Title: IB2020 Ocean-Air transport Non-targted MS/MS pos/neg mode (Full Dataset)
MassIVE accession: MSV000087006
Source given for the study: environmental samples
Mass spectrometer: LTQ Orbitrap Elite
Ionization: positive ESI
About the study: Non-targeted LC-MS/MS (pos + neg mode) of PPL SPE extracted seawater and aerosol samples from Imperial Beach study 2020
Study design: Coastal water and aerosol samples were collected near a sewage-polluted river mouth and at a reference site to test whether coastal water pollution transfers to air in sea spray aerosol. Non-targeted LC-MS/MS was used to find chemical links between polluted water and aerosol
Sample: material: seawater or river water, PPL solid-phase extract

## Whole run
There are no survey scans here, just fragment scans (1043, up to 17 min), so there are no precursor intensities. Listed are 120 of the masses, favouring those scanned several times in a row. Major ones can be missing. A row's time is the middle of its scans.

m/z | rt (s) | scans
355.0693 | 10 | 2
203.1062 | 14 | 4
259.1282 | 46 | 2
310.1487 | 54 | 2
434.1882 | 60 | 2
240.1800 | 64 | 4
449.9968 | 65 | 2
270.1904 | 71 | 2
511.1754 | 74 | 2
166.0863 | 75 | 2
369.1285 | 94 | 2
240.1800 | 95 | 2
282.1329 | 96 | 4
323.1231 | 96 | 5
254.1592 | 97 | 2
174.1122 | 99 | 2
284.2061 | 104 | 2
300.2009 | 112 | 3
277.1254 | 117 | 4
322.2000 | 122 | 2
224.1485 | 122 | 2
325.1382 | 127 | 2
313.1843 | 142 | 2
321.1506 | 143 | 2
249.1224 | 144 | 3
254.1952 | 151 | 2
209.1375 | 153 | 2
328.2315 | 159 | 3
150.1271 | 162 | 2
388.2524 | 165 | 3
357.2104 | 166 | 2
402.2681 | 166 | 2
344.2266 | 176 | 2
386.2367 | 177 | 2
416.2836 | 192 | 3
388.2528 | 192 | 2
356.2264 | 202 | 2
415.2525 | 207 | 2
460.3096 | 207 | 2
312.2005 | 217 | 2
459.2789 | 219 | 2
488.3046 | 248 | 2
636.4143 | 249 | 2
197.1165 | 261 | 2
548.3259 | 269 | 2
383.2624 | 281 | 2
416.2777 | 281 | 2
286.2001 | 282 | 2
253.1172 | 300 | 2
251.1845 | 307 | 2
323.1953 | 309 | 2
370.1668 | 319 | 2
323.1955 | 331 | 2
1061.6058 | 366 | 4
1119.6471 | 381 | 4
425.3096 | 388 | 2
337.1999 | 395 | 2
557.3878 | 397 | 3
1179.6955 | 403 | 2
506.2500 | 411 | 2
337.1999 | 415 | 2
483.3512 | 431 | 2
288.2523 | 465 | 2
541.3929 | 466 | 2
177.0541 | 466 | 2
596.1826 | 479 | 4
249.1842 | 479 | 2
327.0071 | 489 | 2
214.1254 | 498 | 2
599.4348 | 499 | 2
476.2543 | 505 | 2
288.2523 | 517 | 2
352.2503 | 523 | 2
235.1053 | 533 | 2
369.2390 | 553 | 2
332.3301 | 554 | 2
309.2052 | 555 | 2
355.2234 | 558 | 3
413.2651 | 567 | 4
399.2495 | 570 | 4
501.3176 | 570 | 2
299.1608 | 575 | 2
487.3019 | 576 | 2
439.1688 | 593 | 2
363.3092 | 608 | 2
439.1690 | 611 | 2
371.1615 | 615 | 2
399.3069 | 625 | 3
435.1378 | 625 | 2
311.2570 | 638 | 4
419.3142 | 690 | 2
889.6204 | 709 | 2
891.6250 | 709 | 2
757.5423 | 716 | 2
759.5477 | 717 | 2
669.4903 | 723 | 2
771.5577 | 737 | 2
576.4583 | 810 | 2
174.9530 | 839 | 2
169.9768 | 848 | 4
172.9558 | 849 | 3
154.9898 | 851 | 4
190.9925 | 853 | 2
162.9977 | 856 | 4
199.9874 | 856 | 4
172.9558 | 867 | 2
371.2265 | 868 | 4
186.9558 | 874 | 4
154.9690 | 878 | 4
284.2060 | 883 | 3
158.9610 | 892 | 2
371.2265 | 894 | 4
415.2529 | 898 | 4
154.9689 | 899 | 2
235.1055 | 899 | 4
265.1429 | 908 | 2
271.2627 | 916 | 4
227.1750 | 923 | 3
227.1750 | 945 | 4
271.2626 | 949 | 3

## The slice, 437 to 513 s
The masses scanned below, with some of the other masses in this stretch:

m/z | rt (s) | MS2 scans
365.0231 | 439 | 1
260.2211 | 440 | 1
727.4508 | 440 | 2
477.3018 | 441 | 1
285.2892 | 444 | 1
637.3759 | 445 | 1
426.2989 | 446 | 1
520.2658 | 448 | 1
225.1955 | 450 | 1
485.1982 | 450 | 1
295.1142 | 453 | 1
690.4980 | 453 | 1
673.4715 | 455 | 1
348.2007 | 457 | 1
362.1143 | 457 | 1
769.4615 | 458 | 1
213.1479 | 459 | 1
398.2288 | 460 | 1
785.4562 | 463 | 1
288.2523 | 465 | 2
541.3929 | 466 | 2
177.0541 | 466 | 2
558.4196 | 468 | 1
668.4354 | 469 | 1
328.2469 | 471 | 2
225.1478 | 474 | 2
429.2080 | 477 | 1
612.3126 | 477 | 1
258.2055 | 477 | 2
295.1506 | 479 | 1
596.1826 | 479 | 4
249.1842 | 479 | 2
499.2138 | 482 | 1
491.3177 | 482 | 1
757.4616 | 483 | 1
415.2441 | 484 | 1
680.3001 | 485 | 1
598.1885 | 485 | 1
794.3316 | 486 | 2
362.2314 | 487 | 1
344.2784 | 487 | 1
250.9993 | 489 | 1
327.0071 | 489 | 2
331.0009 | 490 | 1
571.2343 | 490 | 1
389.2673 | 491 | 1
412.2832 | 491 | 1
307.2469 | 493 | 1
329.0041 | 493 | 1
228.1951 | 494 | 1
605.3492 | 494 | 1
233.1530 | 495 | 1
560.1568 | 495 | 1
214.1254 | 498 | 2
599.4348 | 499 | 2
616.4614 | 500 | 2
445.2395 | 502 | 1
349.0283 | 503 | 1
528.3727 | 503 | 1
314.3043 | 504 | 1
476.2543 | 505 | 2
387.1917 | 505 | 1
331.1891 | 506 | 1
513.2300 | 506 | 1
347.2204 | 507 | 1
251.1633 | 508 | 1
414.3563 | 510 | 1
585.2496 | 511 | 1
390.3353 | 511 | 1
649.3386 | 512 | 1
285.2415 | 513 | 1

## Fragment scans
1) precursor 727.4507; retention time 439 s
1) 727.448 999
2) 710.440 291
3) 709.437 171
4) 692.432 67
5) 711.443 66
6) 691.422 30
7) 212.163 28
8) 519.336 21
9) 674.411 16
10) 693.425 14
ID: Mass differences fit H2O to 709.437. Best ion formula, uncertain: C41H63N2O9+. A better scan would help confirm this.

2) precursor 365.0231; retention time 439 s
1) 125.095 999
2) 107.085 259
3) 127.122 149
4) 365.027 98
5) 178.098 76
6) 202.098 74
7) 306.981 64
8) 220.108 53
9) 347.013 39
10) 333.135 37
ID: Small ions: 127.122 C7H15N2+, 125.095 C8H13O+, 107.085 C8H11+. Ranked ion formulas (unconfirmed): C14H14BrN4O3+ 0.21. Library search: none.

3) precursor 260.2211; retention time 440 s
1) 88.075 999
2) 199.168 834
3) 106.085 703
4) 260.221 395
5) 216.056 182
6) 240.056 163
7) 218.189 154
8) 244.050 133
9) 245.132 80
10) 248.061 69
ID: [M+H]+ of C14H29NO3, probably N,N-bis(2-hydroxyethyl)decanamide, CCCCCCCCCC(=O)N(CCO)CCO. Likely class: Fatty Acyls. A better scan would help confirm this.
Ranked candidates for C14H29NO3 [M+H]+:
- N,N-bis(2-hydroxyethyl)decanamide, CCCCCCCCCC(=O)N(CCO)CCO, p=73%
- none of these, p=27%

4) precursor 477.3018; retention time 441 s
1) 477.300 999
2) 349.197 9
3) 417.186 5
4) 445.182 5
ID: Best ion formula, uncertain: C22H46NaO9+. Another ion of the same compound would help confirm this.

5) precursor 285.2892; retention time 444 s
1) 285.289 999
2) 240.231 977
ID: Mass differences fit C2H7N to 240.231. [M+H]+ of C17H36N2O; a weak lead is N-[3-(Dimethylamino)propyl]dodecanamide, CCCCCCCCCCCC(=O)NCCCN(C)C or something close to it.

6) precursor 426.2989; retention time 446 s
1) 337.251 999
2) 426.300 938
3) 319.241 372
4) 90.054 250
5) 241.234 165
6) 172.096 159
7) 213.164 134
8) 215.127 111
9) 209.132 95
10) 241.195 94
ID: C27H40NO3+; most likely C27H43NO5 as [M+H-2H2O]+. No structure assigned. Likely class: Steroids and steroid derivatives.

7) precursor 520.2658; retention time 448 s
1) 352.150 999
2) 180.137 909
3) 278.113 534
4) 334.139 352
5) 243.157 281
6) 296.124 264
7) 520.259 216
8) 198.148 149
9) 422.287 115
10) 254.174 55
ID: Mass differences fit H3PO4 to 422.287. Ranked ion formulas (unconfirmed): C24H43NO9P+ 0.61. Top candidate: [M+H]+ of C24H42NO9P. Assuming C24H43NO9P+: assigned ions: 352.150 C14H27NO7P+, 334.139 C14H25NO6P+, 296.124 C11H23NO6P+, 278.113 C11H21NO5P+, 243.157 C13H23O4+, 180.137 C11H18NO+. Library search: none.

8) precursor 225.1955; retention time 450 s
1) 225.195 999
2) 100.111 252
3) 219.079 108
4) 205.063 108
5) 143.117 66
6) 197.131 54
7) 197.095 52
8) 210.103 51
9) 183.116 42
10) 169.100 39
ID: Composition C13H25N2O+; not identified further. A better scan would help confirm this.

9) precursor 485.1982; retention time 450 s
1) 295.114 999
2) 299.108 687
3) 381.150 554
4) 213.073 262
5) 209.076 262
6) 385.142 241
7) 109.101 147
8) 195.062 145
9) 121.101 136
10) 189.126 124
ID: Small ions: 121.101 C9H13+, 109.101 C8H13+. Formula: undetermined. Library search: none.

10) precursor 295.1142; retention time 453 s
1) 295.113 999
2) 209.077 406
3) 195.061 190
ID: C13H20NaO6+; most likely C13H20O6 as [M+Na]+. No structure assigned.
Ranked candidates for C13H20O6 [M+Na]+:
- CCC1CC(=O)OC(C)CC(=O)OC(C)CC(=O)O1, p=17%
- CC1CCC(=O)OC(C)CC(=O)OC(C)CC(=O)O1 (in silico), p=11%
- none of these, p=72%

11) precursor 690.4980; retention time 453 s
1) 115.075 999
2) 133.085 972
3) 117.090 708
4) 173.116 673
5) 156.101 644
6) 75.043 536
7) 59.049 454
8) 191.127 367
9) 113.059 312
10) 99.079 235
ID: Peaks explained: 133.085 C6H13O3+, 117.090 C6H13O2+, 115.075 C6H11O2+. Composition C33H72NO13+; not identified further.

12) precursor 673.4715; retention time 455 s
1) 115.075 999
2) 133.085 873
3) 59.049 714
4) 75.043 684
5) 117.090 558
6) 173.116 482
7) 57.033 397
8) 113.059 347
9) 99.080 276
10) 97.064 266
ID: C33H69O13+; most likely C33H68O13 as [M+H]+. No structure assigned.
Ranked candidates for C33H68O13 [M+H]+:
- CC(COCC(C)OC(C)COCC(C)OC(C)CO)OCC(O)COCC(C)OCC(C)OC(C)COCC(C)OC(C)CO, p=18%
- CC(O)COC(C)COC(C)COC(C)COC(C)COC(C)COC(C)COC(C)COC(C)COC(C)COCC(O)CO (in silico), p=4%
- CC(CO)OCC(C)OCC(C)OCC(C)OCC(C)OCC(C)OCC(C)OCC(C)OCC(C)OCC(C)OCC(O)CO (in silico), p=4%
- none of these, p=74%

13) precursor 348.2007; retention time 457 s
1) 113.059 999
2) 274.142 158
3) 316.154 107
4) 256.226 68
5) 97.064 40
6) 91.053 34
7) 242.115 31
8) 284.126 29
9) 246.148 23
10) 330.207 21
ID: Best ion formula, uncertain: C16H30NO7+.
Ranked candidates for C16H26O7 [M+NH4]+:
- Tetraethylene glycol dimethacrylate, C=C(C)C(=O)OCCOCCOCCOCCOC(=O)C(=C)C, p=44%
- none of these, p=56%

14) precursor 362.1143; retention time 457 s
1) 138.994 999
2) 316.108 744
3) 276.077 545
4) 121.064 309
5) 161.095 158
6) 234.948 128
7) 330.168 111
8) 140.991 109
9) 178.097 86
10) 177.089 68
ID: Mass differences fit CH2O2 to 316.108. Fragment formulas: 316.108 C18H19ClNO2+, 276.077 C15H15ClNO2+, 138.994 C7H4ClO+. [M+H]+ of C19H20ClNO4, probably bezafibrate, CC(C)(Oc1ccc(CCNC(=O)c2ccc(Cl)cc2)cc1)C(=O)O. Likely class: Benzene and substituted derivatives.
Ranked candidates for C19H20ClNO4 [M+H]+:
- bezafibrate, CC(C)(Oc1ccc(CCNC(=O)c2ccc(Cl)cc2)cc1)C(=O)O, p=85%
- none of these, p=15%

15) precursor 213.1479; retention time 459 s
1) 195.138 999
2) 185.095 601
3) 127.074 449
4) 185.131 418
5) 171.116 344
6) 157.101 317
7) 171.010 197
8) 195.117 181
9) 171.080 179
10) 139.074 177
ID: Mass differences fit H2O to 195.138. Fragments: 195.138 C12H19O2+, 127.074 C7H11O2+. C12H21O3+; most likely C12H20O3 as [M+H]+. No structure assigned.

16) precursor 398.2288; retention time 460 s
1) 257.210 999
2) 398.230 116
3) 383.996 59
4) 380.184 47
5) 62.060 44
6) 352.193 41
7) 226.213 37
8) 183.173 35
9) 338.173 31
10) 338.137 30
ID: Lipid: LPE 12:0 (C17H36NO7P, [M+H]+).

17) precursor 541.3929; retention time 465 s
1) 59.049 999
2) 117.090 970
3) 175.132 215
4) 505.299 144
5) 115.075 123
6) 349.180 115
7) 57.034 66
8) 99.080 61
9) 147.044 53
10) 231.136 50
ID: Peaks explained: 175.132 C9H19O3+, 117.090 C6H13O2+, 115.075 C6H11O2+, 59.049 C3H7O+. Formula C27H56O10, ion [M+H]+. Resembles PPG (9) (O(CC(C)OCC(C)OCC(C)OCC(C)OCC(C)OCC(C)O)C(C)COC(C)COC(C)CO) but not peak for peak; possibly an isomer. Compound class: Organic oxygen compounds > Organooxygen compounds.

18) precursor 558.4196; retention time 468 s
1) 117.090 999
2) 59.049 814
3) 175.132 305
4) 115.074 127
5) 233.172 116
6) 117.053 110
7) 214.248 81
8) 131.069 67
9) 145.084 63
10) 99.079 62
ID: Appears at about the same time as scan 17, and the two masses fit one molecule, C27H56O10, as [M+H]+ there and [M+NH4]+ here. Assigned product ions: 175.132 C9H19O3+, 131.069 C6H11O3+, 117.090 C6H13O2+, 117.053 C5H9O3+, 115.074 C6H11O2+, 59.049 C3H7O+. PPG (9), CC(O)COC(C)COC(C)COC(C)COC(C)COC(C)COC(C)COC(C)COC(C)CO; C27H56O10, [M+NH4]+. No standard was run. Likely class: Organooxygen compounds.
Ranked candidates for C27H56O10 [M+NH4]+:
- PPG (9), CC(O)COC(C)COC(C)COC(C)COC(C)COC(C)COC(C)COC(C)COC(C)CO, p=93%
- none of these, p=7%

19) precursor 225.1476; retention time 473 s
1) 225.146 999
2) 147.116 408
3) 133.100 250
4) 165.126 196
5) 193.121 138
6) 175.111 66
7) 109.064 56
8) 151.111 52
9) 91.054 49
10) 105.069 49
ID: C13H21O3+; most likely C13H20O3 as [M+H]+. No structure assigned.
Ranked candidates for C13H20O3 [M+H]+:
- Methyl jasmonate, CCC=CCC1C(=O)CCC1CC(=O)OC, p=21%
- none of these, p=79%

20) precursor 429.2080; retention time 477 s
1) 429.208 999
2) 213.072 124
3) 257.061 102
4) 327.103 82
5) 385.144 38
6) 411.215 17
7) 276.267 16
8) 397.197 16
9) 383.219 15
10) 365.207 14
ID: Ranked ion formulas (unconfirmed): C25H33O4S+ 0.24. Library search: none.

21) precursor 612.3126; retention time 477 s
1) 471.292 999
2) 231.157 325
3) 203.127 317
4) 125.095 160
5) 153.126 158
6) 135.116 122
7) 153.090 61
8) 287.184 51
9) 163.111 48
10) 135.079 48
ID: Mass differences fit C2H8NO4P to 471.292. Small ions: 153.126 C10H17O+, 153.090 C9H13O2+, 135.116 C10H15+, 125.095 C8H13O+. Ranked ion formulas (unconfirmed): C27H51NO12P+ 0.78; C32H47NNaO9+ 0.17. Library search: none.

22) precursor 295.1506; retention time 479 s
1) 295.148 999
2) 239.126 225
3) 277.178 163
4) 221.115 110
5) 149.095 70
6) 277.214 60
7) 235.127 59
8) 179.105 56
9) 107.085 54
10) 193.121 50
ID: Best ion formula, uncertain: C14H24NaO5+. The call may need more than this one scan.
Ranked candidates for C14H24O5 [M+Na]+:
- CC(=O)OC1CC(C(C)(C)O)C(OC(C)=O)CC1C, p=17%
- CC(=O)OCC(C)C1OCC(OC(C)=O)C(C)C1C, p=3%
- CCC1(C(C)C)OC(OC(C)=O)C(OC(C)=O)C1C, p=3%
- none of these, p=77%

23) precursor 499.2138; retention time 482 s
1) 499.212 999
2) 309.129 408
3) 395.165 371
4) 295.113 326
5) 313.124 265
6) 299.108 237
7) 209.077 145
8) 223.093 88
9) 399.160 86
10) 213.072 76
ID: Assigned ions: 395.165 C18H28NaO8+, 313.124 C13H22NaO7+, 309.129 C14H22NaO6+, 295.113 C13H20NaO6+. C22H36NaO11+; most likely C22H36O11 as [M+Na]+. No structure assigned.

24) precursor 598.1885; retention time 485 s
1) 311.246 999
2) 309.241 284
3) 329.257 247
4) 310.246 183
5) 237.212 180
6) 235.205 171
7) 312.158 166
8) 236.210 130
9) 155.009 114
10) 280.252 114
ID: Formula: undetermined. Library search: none.

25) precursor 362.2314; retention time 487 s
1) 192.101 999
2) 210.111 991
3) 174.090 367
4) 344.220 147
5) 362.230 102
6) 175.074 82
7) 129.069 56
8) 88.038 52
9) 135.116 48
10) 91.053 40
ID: Fragments: 344.220 C21H30NO3+, 210.111 C11H16NO3+, 192.101 C11H14NO2+, 174.090 C11H12NO+. C21H32NO4+; most likely C21H31NO4 as [M+H]+. No structure assigned.

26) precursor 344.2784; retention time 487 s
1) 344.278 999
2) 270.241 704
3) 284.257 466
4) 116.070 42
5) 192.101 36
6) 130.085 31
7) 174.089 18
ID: Composition C19H38NO4+; not identified further. Likely class: Carboxylic acids and derivatives.

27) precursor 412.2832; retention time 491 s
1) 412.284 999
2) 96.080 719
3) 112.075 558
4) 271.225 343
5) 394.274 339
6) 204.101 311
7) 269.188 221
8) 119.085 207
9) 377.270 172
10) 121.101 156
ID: Composition C26H38NO3+; not identified further.

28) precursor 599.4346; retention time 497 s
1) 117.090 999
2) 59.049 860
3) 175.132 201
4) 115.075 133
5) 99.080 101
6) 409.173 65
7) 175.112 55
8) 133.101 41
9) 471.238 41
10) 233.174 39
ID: Assigned product ions: 175.132 C9H19O3+, 117.090 C6H13O2+, 115.075 C6H11O2+, 99.080 C6H11O+, 59.049 C3H7O+. [M+H]+ of C30H62O11. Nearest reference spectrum PPG (10), CC(O)COC(C)COC(C)COC(C)COC(C)COC(C)COC(C)COC(C)COC(C)COC(C)CO; the fit is partial, so an isomer is as likely. Belongs to Organic oxygen compounds / Organooxygen compounds.

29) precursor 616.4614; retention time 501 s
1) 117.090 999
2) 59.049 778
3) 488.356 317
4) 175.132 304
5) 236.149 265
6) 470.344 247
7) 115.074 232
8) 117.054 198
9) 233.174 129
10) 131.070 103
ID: Comes out with scan 28, and together they fit one molecule, C30H62O11, as [M+H]+ there and [M+NH4]+ here. So this ion is probably C30H66NO11+.

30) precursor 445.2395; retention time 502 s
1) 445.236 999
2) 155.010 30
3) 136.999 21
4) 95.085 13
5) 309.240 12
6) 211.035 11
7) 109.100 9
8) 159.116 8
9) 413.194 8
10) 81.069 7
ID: Best ion formula, uncertain: C20H38NaO9+. Another ion of the same compound would help confirm this.

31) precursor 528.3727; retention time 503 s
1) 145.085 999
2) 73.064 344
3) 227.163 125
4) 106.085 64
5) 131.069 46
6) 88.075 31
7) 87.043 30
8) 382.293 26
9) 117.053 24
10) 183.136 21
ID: Assigned product ions: 227.163 C13H23O3+, 145.085 C7H13O3+, 131.069 C6H11O3+, 73.064 C4H9O+. C25H54NO10+; most likely C25H50O10 as [M+NH4]+. No structure assigned.

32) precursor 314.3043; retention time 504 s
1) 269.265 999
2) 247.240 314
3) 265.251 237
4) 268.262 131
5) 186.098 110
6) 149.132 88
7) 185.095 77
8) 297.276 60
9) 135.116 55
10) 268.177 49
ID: Mass differences fit C2H6O to 268.262. Composition C19H40NO2+; not identified further.

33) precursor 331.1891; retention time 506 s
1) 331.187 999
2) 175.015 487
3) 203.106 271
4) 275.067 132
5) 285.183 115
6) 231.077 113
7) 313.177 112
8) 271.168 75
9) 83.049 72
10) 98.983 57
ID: Mass differences fit H2O to 313.177, CH2O2 to 285.183, C2H4O2 to 271.168. Assigned product ions: 285.183 C19H25O2+, 203.106 C13H15O2+. Composition C20H27O4+; not identified further.

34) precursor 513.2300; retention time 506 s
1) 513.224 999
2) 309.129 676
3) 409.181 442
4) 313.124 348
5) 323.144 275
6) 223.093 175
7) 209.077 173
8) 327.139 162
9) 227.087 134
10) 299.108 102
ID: C23H38NaO11+; most likely C23H38O11 as [M+Na]+. No structure assigned.

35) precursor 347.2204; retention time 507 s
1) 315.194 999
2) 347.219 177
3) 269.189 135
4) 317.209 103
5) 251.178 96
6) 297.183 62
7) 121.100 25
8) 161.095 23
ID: Assigned product ions: 317.209 C20H29O3+, 315.194 C20H27O3+, 269.189 C19H25O+. C21H31O4+; most likely C21H30O4 as [M+H]+. No structure assigned.

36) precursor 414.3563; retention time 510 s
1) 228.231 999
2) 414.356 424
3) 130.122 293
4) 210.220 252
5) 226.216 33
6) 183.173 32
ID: Composition C24H48NO4+; not identified further.

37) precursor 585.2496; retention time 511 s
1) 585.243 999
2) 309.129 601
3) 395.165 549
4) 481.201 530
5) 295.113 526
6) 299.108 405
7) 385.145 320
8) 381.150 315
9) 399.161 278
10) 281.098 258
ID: Ranked ion formulas (unconfirmed): C26H42NaO13+ 0.45. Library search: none.

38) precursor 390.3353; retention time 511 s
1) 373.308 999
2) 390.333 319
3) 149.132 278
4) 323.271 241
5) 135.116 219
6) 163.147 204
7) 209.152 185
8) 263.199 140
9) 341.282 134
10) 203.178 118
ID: Composition C25H44NO2+; not identified further. Likely class: Steroids and steroid derivatives.

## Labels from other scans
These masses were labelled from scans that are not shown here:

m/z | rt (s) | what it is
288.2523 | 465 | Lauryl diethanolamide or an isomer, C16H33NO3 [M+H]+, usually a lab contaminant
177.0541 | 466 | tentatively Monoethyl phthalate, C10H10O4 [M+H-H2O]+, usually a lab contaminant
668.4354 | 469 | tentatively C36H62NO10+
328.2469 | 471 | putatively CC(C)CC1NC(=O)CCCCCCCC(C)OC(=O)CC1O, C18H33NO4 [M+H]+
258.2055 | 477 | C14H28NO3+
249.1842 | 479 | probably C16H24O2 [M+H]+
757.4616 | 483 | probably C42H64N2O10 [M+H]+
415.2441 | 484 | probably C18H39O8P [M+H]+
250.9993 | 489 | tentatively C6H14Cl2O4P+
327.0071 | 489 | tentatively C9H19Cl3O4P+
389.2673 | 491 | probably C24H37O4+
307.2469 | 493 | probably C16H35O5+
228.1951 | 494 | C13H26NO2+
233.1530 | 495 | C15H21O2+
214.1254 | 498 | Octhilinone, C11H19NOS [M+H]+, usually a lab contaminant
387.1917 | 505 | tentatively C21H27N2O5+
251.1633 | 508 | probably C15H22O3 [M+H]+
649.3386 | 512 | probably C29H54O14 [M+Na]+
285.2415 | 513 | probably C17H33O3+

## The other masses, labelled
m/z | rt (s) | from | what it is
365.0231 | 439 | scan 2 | unassigned
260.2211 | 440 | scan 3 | likely N,N-bis(2-hydroxyethyl)decanamide, C14H29NO3 [M+H]+, usually a lab contaminant
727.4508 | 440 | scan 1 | tentatively C41H63N2O9+
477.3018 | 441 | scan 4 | tentatively C22H46NaO9+
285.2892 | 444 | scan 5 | tentatively N-[3-(Dimethylamino)propyl]dodecanamide or an isomer, C17H36N2O [M+H]+, usually a lab contaminant
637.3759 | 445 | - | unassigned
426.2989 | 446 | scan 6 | probably C27H43NO5 [M+H-2H2O]+
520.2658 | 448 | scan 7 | unassigned
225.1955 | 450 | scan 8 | probably C13H25N2O+
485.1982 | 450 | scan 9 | unassigned
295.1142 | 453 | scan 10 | probably C13H20O6 [M+Na]+
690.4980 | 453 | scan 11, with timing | probably [M+NH4]+ of the molecule that gives 673.4715 (C33H68O13)
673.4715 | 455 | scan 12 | probably C33H68O13 [M+H]+
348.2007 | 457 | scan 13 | tentatively C16H30NO7+
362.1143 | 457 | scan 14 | likely bezafibrate, C19H20ClNO4 [M+H]+
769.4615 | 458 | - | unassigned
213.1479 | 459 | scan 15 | probably C12H20O3 [M+H]+
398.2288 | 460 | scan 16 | LPE 12:0, C17H36NO7P [M+H]+
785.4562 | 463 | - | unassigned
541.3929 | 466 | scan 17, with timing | probably [M+H]+ of the molecule that gives 558.4196 (PPG (9)), usually a lab contaminant
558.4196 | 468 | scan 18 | PPG (9), C27H56O10 [M+NH4]+, usually a lab contaminant
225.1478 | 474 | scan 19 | probably C13H20O3 [M+H]+
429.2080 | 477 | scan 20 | unassigned
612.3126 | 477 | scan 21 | unassigned
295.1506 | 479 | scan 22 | tentatively C14H24NaO5+
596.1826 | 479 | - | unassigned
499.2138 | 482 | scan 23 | probably C22H36O11 [M+Na]+
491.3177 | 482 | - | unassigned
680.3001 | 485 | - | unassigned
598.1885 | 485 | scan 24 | unassigned
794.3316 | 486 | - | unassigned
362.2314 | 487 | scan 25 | probably C21H31NO4 [M+H]+
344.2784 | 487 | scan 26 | C19H38NO4+
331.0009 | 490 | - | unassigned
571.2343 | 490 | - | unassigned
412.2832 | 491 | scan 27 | C26H38NO3+
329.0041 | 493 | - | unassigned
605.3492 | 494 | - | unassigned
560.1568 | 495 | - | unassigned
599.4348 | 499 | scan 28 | tentatively PPG (10) or an isomer, C30H62O11 [M+H]+, usually a lab contaminant
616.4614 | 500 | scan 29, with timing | probably [M+NH4]+ of the molecule that gives 599.4348 (tentatively PPG (10) or an isomer), usually a lab contaminant
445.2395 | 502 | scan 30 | tentatively C20H38NaO9+
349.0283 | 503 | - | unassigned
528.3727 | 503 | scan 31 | probably C25H50O10 [M+NH4]+
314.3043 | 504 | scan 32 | probably C19H40NO2+
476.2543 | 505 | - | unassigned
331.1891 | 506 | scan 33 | probably C20H27O4+
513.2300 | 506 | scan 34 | probably C23H38O11 [M+Na]+
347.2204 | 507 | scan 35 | probably C21H30O4 [M+H]+
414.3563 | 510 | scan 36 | C24H48NO4+
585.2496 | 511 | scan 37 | unassigned
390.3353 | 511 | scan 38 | C25H44NO2+

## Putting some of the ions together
- At 455 s, 2 masses probably come from one molecule, C33H68O13: 673.4715 [M+H]+ and 690.4980 [M+NH4]+.
- At 468 s, 2 masses probably come from one molecule, PPG (9) (C27H56O10), usually a lab contaminant: 558.4196 [M+NH4]+ and 541.3929 [M+H]+.
- At 499 s, 2 masses probably come from one molecule, tentatively PPG (10) or an isomer (C30H62O11), usually a lab contaminant: 599.4348 [M+H]+ and 616.4614 [M+NH4]+.